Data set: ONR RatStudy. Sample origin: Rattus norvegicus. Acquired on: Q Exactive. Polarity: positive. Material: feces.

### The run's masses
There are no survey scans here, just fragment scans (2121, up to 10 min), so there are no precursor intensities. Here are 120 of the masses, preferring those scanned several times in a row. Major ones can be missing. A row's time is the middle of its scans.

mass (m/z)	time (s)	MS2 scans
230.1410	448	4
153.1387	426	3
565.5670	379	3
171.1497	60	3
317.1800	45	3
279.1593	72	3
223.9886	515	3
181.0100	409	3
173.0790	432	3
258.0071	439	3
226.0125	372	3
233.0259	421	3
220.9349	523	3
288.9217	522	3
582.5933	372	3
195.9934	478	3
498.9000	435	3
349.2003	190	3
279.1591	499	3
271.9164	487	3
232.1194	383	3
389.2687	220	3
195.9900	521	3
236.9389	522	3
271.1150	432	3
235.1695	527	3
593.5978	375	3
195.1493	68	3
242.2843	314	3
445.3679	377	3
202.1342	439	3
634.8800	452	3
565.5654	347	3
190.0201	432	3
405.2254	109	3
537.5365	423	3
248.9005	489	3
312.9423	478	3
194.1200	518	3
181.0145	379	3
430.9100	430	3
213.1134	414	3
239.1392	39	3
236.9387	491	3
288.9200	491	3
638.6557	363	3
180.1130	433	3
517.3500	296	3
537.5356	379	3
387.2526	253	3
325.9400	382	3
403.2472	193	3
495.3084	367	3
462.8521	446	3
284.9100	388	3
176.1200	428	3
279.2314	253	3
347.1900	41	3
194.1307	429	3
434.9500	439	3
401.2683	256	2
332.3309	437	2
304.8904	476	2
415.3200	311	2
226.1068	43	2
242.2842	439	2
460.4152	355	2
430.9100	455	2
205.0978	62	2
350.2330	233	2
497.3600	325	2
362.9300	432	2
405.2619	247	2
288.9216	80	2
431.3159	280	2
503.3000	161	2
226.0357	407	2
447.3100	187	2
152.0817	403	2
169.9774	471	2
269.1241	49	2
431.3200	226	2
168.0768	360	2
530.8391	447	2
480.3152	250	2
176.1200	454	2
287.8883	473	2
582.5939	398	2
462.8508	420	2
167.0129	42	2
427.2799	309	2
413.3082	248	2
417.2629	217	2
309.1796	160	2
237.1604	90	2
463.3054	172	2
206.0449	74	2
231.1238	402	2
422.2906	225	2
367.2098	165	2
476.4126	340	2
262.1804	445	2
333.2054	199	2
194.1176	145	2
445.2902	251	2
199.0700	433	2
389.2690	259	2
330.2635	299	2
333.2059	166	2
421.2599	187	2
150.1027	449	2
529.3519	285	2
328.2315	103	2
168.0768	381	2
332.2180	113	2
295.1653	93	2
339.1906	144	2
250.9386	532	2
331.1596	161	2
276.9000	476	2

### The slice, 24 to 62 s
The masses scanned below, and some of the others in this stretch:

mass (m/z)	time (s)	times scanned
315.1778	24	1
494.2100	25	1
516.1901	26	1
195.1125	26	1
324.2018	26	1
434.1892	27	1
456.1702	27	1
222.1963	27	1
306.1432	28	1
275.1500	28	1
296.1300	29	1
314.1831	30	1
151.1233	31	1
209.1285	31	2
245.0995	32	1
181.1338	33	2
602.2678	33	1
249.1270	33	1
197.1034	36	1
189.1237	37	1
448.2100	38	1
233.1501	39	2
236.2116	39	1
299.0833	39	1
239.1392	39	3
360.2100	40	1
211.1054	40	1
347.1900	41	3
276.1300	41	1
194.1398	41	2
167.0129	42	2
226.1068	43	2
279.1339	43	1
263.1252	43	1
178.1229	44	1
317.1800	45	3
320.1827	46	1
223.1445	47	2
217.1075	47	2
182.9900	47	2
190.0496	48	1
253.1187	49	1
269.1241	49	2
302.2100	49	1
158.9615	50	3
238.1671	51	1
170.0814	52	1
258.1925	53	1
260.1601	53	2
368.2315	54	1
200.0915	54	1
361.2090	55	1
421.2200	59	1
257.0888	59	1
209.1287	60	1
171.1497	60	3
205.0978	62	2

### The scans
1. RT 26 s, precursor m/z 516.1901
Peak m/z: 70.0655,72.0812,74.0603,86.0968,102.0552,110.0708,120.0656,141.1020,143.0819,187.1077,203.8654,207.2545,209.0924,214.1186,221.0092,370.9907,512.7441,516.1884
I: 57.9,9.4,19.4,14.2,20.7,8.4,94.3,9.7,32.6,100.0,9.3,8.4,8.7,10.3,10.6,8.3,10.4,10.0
Low-mass fragments fit 120.0656 C4H10NO3+, 110.0708 C5H8N3+, 102.0552 C4H8NO2+, 86.0968 C5H12N+, 74.0603 C3H8NO+, 72.0812 C4H10N+, 70.0655 C4H8N+. Commonly read as 70.0655 (proline immonium), though other structures fit.

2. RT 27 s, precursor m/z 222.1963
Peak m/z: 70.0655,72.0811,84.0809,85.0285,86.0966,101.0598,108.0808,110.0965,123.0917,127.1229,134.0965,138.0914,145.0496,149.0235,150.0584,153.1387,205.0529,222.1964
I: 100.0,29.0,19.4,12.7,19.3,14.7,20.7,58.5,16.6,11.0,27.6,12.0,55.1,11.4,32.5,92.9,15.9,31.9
Best ion formula, uncertain: C13H24N3+.
Peak formulas, by exact mass:
70.0655 = C4H8N+
72.0811 = C4H10N+
84.0809 = C5H10N+
86.0966 = C5H12N+
108.0808 = C7H10N+
110.0965 = C7H12N+
123.0917 = C7H11N2+ (loss of C6H13N)
127.1229 = C7H15N2+ (loss of C6H9N)
134.0965 = C9H12N+ (loss of C4H12N2)
153.1387 = C9H17N2+ (loss of C4H7N)
222.1964 = precursor

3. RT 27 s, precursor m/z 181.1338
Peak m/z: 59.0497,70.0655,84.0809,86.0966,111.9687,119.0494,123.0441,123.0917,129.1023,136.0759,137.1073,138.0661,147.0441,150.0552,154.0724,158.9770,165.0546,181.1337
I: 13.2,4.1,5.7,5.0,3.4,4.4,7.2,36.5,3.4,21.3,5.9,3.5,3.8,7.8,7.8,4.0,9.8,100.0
Best ion formula, uncertain: C10H17N2O+. A better scan would help confirm this.
Peak formulas, by exact mass:
59.0497 = C3H7O+
70.0655 = C4H8N+
84.0809 = C5H10N+ (loss of C5H7NO)
86.0966 = C5H12N+ (loss of C5H5NO)
123.0917 = C7H11N2+ (loss of C3H6O)
129.1023 = C6H13N2O+ (loss of C4H4)
136.0759 = C8H10NO+ (loss of C2H7N)
137.1073 = C8H13N2+ (loss of C2H4O)
181.1337 = precursor

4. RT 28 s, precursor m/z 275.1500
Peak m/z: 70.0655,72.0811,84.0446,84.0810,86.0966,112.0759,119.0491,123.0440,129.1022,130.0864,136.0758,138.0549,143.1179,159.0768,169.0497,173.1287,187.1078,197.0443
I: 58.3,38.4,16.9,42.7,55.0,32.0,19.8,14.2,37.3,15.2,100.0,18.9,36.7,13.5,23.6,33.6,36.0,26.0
Low-mass fragments fit 86.0966 C5H12N+, 84.0810 C5H10N+, 84.0446 C4H6NO+, 72.0811 C4H10N+, 70.0655 C4H8N+. Commonly read as 86.0966 (leucine or isoleucine immonium), 84.0810 (lysine or pipecolate immonium), 84.0446 (glutamate or glutamine fragment), though other structures fit. Ranked ion formulas (unconfirmed): C14H19N4O2+, score 0.09.

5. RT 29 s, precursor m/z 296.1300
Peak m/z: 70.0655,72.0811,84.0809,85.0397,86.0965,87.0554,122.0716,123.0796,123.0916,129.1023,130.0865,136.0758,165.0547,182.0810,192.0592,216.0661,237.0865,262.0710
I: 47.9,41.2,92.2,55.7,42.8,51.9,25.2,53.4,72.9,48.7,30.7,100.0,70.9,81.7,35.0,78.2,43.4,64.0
Low-mass fragments fit 87.0554 C3H7N2O+, 86.0965 C5H12N+, 85.0397 C3H5N2O+, 84.0809 C5H10N+, 72.0811 C4H10N+, 70.0655 C4H8N+. Commonly read as 86.0965 (leucine or isoleucine immonium), 84.0809 (lysine or pipecolate immonium), 70.0655 (proline immonium), though other structures fit.

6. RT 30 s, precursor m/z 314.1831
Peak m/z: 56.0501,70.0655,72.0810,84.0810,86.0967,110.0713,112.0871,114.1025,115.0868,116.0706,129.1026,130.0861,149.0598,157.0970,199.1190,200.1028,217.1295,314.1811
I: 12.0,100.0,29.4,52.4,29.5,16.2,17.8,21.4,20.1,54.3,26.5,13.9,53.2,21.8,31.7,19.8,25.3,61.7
C13H24N5O4+; most likely C13H23N5O4 as [M+H]+. No structure assigned. Class: Polypeptides.
Peak formulas, by exact mass:
56.0501 = C3H6N+
70.0655 = C4H8N+
72.0810 = C4H10N+
84.0810 = C5H10N+
86.0967 = C5H12N+
110.0713 = C5H8N3+
112.0871 = C5H10N3+
114.1025 = C5H12N3+
115.0868 = C5H11N2O+
116.0706 = C5H10NO2+
129.1026 = C6H13N2O+
130.0861 = C6H12NO2+
149.0598 = C9H9O2+
157.0970 = C7H13N2O2+
199.1190 = C8H15N4O2+
200.1028 = C8H14N3O3+
217.1295 = C8H17N4O3+ (loss of C5H7NO)
314.1811 = precursor
Possible structures for C13H23N5O4 [M+H]+ (probability):
0.15 CC(=O)NC(CCCNC(=N)N)C(=O)N1CCCC1C(=O)O (in silico)
0.85 none of these

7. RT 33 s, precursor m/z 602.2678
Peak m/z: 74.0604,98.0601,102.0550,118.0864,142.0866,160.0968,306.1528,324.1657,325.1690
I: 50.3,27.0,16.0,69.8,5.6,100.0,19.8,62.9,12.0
Low-mass fragments fit 118.0864 C5H12NO2+, 102.0550 C4H8NO2+, 74.0604 C3H8NO+. Ranked ion formulas (unconfirmed): C24H44NO16+, score 0.29.

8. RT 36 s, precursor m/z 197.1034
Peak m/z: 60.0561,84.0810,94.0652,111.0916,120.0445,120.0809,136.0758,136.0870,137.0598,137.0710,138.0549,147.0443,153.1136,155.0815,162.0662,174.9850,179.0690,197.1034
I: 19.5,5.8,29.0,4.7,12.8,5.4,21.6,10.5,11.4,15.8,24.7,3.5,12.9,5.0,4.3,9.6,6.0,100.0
C8H13N4O2+; most likely C8H12N4O2 as [M+H]+. No structure assigned.
Peak formulas, by exact mass:
84.0810 = C5H10N+
94.0652 = C6H8N+
111.0916 = C6H11N2+ (loss of C2H2N2O2)
120.0445 = C7H6NO+ (loss of CH7N3O)
136.0870 = C7H10N3+ (loss of CH3NO2)
137.0710 = C7H9N2O+ (loss of CH4N2O)
138.0549 = C7H8NO2+ (loss of CH5N3)
153.1136 = C7H13N4+ (loss of CO2)
155.0815 = C7H11N2O2+ (loss of CH2N2)
162.0662 = C8H8N3O+ (loss of H2O + NH3)
179.0690 = C8H9N3O2+•
197.1034 = precursor

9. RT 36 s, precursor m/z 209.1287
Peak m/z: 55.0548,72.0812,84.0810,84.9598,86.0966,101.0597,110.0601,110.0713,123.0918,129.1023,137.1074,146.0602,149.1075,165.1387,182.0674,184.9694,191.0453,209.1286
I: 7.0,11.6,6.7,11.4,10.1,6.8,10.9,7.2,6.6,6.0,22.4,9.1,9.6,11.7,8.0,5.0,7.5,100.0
Best ion formula, uncertain: C11H17N2O2+.
Peak formulas, by exact mass:
55.0548 = C4H7+
72.0812 = C4H10N+
84.0810 = C5H10N+
86.0966 = C5H12N+
101.0597 = C5H9O2+
110.0601 = C6H8NO+ (loss of C5H9NO)
123.0918 = C7H11N2+ (loss of C4H6O2)
129.1023 = C6H13N2O+ (loss of C5H4O)
137.1074 = C8H13N2+ (loss of C3H4O2)
146.0602 = C9H8NO+
149.1075 = C9H13N2+ (loss of C2H4O2)
165.1387 = C10H17N2+ (loss of CO2)
209.1286 = precursor

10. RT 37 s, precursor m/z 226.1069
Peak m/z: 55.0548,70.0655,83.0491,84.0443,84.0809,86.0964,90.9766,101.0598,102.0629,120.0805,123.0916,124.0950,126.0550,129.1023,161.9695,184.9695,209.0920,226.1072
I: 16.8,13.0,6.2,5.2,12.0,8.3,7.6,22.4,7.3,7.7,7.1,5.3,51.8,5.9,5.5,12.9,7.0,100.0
C11H16NO4+; most likely C11H15NO4 as [M+H]+. No structure assigned.
Peak formulas, by exact mass:
55.0548 = C4H7+
70.0655 = C4H8N+
83.0491 = C5H7O+
84.0443 = C4H6NO+
84.0809 = C5H10N+
86.0964 = C5H12N+
101.0598 = C5H9O2+
120.0805 = C8H10N+
126.0550 = C6H8NO2+
226.1072 = precursor
Possible structures for C11H15NO4 [M+H]+ (probability):
0.09 5-(3-hydroxy-2-methyl-4-oxo-1-pyridinyl)pentanoic acid, Cc1c(O)c(=O)ccn1CCCCC(=O)O
0.05 Cc1cc(O)cc(=O)n1CCCCC(=O)O (in silico)
0.86 none of these

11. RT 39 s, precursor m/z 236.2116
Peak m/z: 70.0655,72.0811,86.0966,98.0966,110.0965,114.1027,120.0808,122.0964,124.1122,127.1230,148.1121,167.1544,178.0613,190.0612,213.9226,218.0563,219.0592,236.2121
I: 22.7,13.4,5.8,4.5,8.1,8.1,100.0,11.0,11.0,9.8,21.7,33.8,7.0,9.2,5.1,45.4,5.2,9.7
Low-mass fragments fit 167.1544 C10H19N2+, 148.1121 C10H14N+, 127.1230 C7H15N2+, 124.1122 C8H14N+, 122.0964 C8H12N+, 120.0808 C8H10N+, 110.0965 C7H12N+, 86.0966 C5H12N+, 72.0811 C4H10N+, 70.0655 C4H8N+. Commonly read as 120.0808 (phenylalanine immonium), 70.0655 (proline immonium), though other structures fit.

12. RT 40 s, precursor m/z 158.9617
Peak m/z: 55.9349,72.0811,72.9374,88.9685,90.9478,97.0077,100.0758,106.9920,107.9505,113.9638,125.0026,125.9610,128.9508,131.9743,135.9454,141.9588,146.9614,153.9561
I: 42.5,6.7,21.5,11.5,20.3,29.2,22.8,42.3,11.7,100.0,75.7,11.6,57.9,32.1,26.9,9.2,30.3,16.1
Likely salt cluster ion.

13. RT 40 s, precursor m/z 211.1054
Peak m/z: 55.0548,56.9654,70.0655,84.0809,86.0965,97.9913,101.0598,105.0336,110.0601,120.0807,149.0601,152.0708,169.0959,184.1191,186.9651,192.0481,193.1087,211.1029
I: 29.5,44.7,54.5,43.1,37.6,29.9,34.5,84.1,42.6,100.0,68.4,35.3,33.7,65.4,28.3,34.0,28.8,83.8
C8H16N2NaO3+; most likely C8H16N2O3 as [M+Na]+. No structure assigned. Another ion of the same compound would help confirm this.
Peak formulas, by exact mass:
55.0548 = C4H7+
70.0655 = C4H8N+
84.0809 = C5H10N+
86.0965 = C5H12N+
101.0598 = C5H9O2+
105.0336 = C7H5O+
110.0601 = C6H8NO+
120.0807 = C8H10N+
152.0708 = C8H10NO2+
169.0959 = C6H14N2NaO2+ (loss of C2H2O)

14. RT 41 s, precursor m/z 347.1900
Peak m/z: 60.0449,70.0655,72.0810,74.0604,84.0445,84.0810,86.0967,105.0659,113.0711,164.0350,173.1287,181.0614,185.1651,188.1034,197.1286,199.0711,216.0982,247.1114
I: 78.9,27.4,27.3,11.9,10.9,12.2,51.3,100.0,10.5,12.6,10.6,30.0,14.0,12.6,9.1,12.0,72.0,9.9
C14H27N4O6+; most likely C14H26N4O6 as [M+H]+. No structure assigned.
Peak formulas, by exact mass:
60.0449 = C2H6NO+
70.0655 = C4H8N+
72.0810 = C4H10N+
74.0604 = C3H8NO+
84.0445 = C4H6NO+
84.0810 = C5H10N+
86.0967 = C5H12N+
105.0659 = C3H9N2O2+
113.0711 = C5H9N2O+
164.0350 = C8H6NO3+
173.1287 = C8H17N2O2+
181.0614 = C8H9N2O3+
185.1651 = C10H21N2O+
188.1034 = C7H14N3O3+
197.1286 = C10H17N2O2+
199.0711 = C8H11N2O4+
216.0982 = C8H14N3O4+
Possible structures for C14H26N4O6 [M+H]+ (probability):
0.27 Ser-Gln-Leu, CC(C)CC(NC(=O)C(CCC(N)=O)NC(=O)C(N)CO)C(=O)O
0.08 Ser-Gln-Ile, CCC(C)C(NC(=O)C(CCC(N)=O)NC(=O)C(N)CO)C(=O)O
0.65 none of these

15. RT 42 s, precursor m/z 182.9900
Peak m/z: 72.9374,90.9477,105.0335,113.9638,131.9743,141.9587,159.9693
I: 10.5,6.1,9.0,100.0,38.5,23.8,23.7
Likely inorganic or metal-containing ion.

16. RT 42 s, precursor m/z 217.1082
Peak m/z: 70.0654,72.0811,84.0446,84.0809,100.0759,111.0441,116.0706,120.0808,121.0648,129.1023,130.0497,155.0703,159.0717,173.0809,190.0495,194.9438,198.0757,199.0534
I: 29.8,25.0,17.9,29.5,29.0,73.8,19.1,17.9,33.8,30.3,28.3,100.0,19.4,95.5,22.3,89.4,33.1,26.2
Low-mass fragments fit 120.0808 C8H10N+, 84.0809 C5H10N+, 84.0446 C4H6NO+, 72.0811 C4H10N+, 70.0654 C4H8N+. Commonly read as 120.0808 (phenylalanine immonium), 84.0809 (lysine or pipecolate immonium), 84.0446 (glutamate or glutamine fragment), though other structures fit.

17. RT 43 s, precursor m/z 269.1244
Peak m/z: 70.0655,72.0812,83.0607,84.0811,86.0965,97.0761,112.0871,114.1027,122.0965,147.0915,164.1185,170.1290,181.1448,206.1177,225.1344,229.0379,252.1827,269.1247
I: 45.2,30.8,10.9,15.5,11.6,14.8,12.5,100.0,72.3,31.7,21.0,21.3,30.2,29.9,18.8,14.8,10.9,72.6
Neutral losses: CO2 to 225.1344. Low-mass fragments fit 147.0915 C9H11N2+, 122.0965 C8H12N+, 97.0761 C5H9N2+, 86.0965 C5H12N+, 84.0811 C5H10N+, 83.0607 C4H7N2+, 72.0812 C4H10N+, 70.0655 C4H8N+. Commonly read as 84.0811 (lysine or pipecolate immonium), 70.0655 (proline immonium), though other structures fit. Ranked ion formulas (unconfirmed): C11H17N4O4+, score 0.41.

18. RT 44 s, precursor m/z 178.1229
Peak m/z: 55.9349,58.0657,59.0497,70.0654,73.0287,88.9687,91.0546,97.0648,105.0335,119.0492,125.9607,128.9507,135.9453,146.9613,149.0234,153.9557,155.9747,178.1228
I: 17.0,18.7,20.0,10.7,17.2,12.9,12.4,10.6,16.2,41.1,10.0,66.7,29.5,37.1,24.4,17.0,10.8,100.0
Ion formula C11H16NO+; adduct and structure open. A better scan would help confirm this.

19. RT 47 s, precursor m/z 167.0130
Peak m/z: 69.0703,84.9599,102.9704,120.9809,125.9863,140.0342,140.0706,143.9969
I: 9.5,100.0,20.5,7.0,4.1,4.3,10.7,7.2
Likely calcium adduct ion: CaC5H7N2O2+.

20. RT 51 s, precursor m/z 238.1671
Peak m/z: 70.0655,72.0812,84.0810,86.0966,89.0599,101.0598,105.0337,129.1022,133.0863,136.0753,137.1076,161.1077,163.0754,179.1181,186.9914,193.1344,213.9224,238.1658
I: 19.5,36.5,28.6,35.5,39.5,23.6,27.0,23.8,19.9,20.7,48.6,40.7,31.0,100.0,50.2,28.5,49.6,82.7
Low-mass fragments fit 137.1076 C8H13N2+, 86.0966 C5H12N+, 72.0812 C4H10N+. Commonly read as 86.0966 (leucine or isoleucine immonium), though other structures fit.

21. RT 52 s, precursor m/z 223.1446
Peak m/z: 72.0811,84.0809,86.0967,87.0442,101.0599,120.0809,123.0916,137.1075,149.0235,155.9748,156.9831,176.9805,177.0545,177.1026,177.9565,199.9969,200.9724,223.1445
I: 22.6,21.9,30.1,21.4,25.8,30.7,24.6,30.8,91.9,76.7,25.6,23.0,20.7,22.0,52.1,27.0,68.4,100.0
Ion formula C12H19N2O2+; adduct and structure open. A better scan would help confirm this. Some main peaks are unassigned, so the spectrum may be mixed.

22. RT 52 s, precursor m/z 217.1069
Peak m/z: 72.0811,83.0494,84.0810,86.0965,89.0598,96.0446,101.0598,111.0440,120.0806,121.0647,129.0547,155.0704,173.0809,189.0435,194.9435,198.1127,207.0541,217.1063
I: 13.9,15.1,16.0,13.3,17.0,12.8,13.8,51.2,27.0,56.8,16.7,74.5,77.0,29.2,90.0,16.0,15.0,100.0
Low-mass fragments fit 120.0806 C8H10N+, 89.0598 C4H9O2+, 86.0965 C5H12N+, 84.0810 C5H10N+, 72.0811 C4H10N+. Commonly read as 120.0806 (phenylalanine immonium), 89.0598 (polyethylene glycol unit), 84.0810 (lysine or pipecolate immonium), though other structures fit.

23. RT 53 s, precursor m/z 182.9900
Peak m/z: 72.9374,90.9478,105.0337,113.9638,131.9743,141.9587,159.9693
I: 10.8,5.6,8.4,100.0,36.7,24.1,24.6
Likely inorganic or metal-containing ion.

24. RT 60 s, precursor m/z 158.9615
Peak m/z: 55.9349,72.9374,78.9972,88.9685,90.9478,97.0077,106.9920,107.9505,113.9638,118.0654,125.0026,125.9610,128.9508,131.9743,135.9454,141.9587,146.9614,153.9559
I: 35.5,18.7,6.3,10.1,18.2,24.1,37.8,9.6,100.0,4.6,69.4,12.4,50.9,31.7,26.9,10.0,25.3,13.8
Likely salt cluster ion.

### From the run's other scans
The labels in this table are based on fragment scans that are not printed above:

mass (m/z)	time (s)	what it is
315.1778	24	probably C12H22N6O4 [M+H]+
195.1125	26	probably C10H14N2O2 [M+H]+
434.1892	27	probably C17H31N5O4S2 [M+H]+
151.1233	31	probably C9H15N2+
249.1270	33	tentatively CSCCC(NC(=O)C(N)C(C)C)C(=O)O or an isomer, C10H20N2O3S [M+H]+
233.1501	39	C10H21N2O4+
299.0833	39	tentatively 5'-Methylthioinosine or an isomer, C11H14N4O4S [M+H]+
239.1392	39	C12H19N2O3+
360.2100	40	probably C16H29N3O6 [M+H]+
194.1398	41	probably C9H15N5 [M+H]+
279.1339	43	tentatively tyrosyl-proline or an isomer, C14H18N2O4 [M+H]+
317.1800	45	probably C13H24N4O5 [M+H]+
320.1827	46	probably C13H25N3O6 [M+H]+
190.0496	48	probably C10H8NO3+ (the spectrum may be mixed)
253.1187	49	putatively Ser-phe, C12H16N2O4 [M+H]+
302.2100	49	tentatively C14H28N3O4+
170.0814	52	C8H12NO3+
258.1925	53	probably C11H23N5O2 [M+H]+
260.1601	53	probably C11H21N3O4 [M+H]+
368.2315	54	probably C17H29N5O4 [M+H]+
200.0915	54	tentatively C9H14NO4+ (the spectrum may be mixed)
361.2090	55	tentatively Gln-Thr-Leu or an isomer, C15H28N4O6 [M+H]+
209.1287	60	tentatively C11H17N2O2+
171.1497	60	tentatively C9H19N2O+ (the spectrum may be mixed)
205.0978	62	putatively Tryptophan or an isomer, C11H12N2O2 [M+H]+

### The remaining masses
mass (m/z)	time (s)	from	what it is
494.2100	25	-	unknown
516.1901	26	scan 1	unknown
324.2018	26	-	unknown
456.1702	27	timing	probably [M+Na]+ of the molecule that gives 434.1892 (C17H31N5O4S2)
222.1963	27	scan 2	tentatively C13H24N3+
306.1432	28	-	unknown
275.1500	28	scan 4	unknown
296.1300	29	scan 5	unknown
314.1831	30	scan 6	probably C13H23N5O4 [M+H]+
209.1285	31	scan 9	tentatively C11H17N2O2+
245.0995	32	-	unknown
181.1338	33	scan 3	tentatively C10H17N2O+
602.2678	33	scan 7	unknown
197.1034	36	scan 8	probably C8H12N4O2 [M+H]+
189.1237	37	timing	probably [M+H]+ of the molecule that gives 211.1054 (C8H16N2O3)
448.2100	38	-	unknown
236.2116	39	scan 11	unknown
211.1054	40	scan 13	probably C8H16N2O3 [M+Na]+
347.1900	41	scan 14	probably C14H26N4O6 [M+H]+
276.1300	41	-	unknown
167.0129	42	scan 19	probably a calcium adduct ion
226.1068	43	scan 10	probably C11H15NO4 [M+H]+
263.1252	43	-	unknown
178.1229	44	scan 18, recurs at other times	probably C11H16NO+ (perhaps background, or a peak's tail)
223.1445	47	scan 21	probably C12H19N2O2+ (the spectrum may be mixed)
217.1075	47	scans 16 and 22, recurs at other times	unknown (perhaps background, or a peak's tail)
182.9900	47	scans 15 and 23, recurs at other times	probably an inorganic or metal-containing ion (perhaps background, or a peak's tail)
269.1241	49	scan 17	unknown
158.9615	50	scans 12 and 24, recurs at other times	probably a salt cluster ion (perhaps background, or a peak's tail)
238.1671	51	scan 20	unknown
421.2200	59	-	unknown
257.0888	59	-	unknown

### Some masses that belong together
- At 27 s, 2 masses probably come from one molecule, C17H31N5O4S2: 434.1892 [M+H]+ and 456.1702 [M+Na]+.
- At 40 s, 2 masses probably come from one molecule, C8H16N2O3: 211.1054 [M+Na]+ and 189.1237 [M+H]+.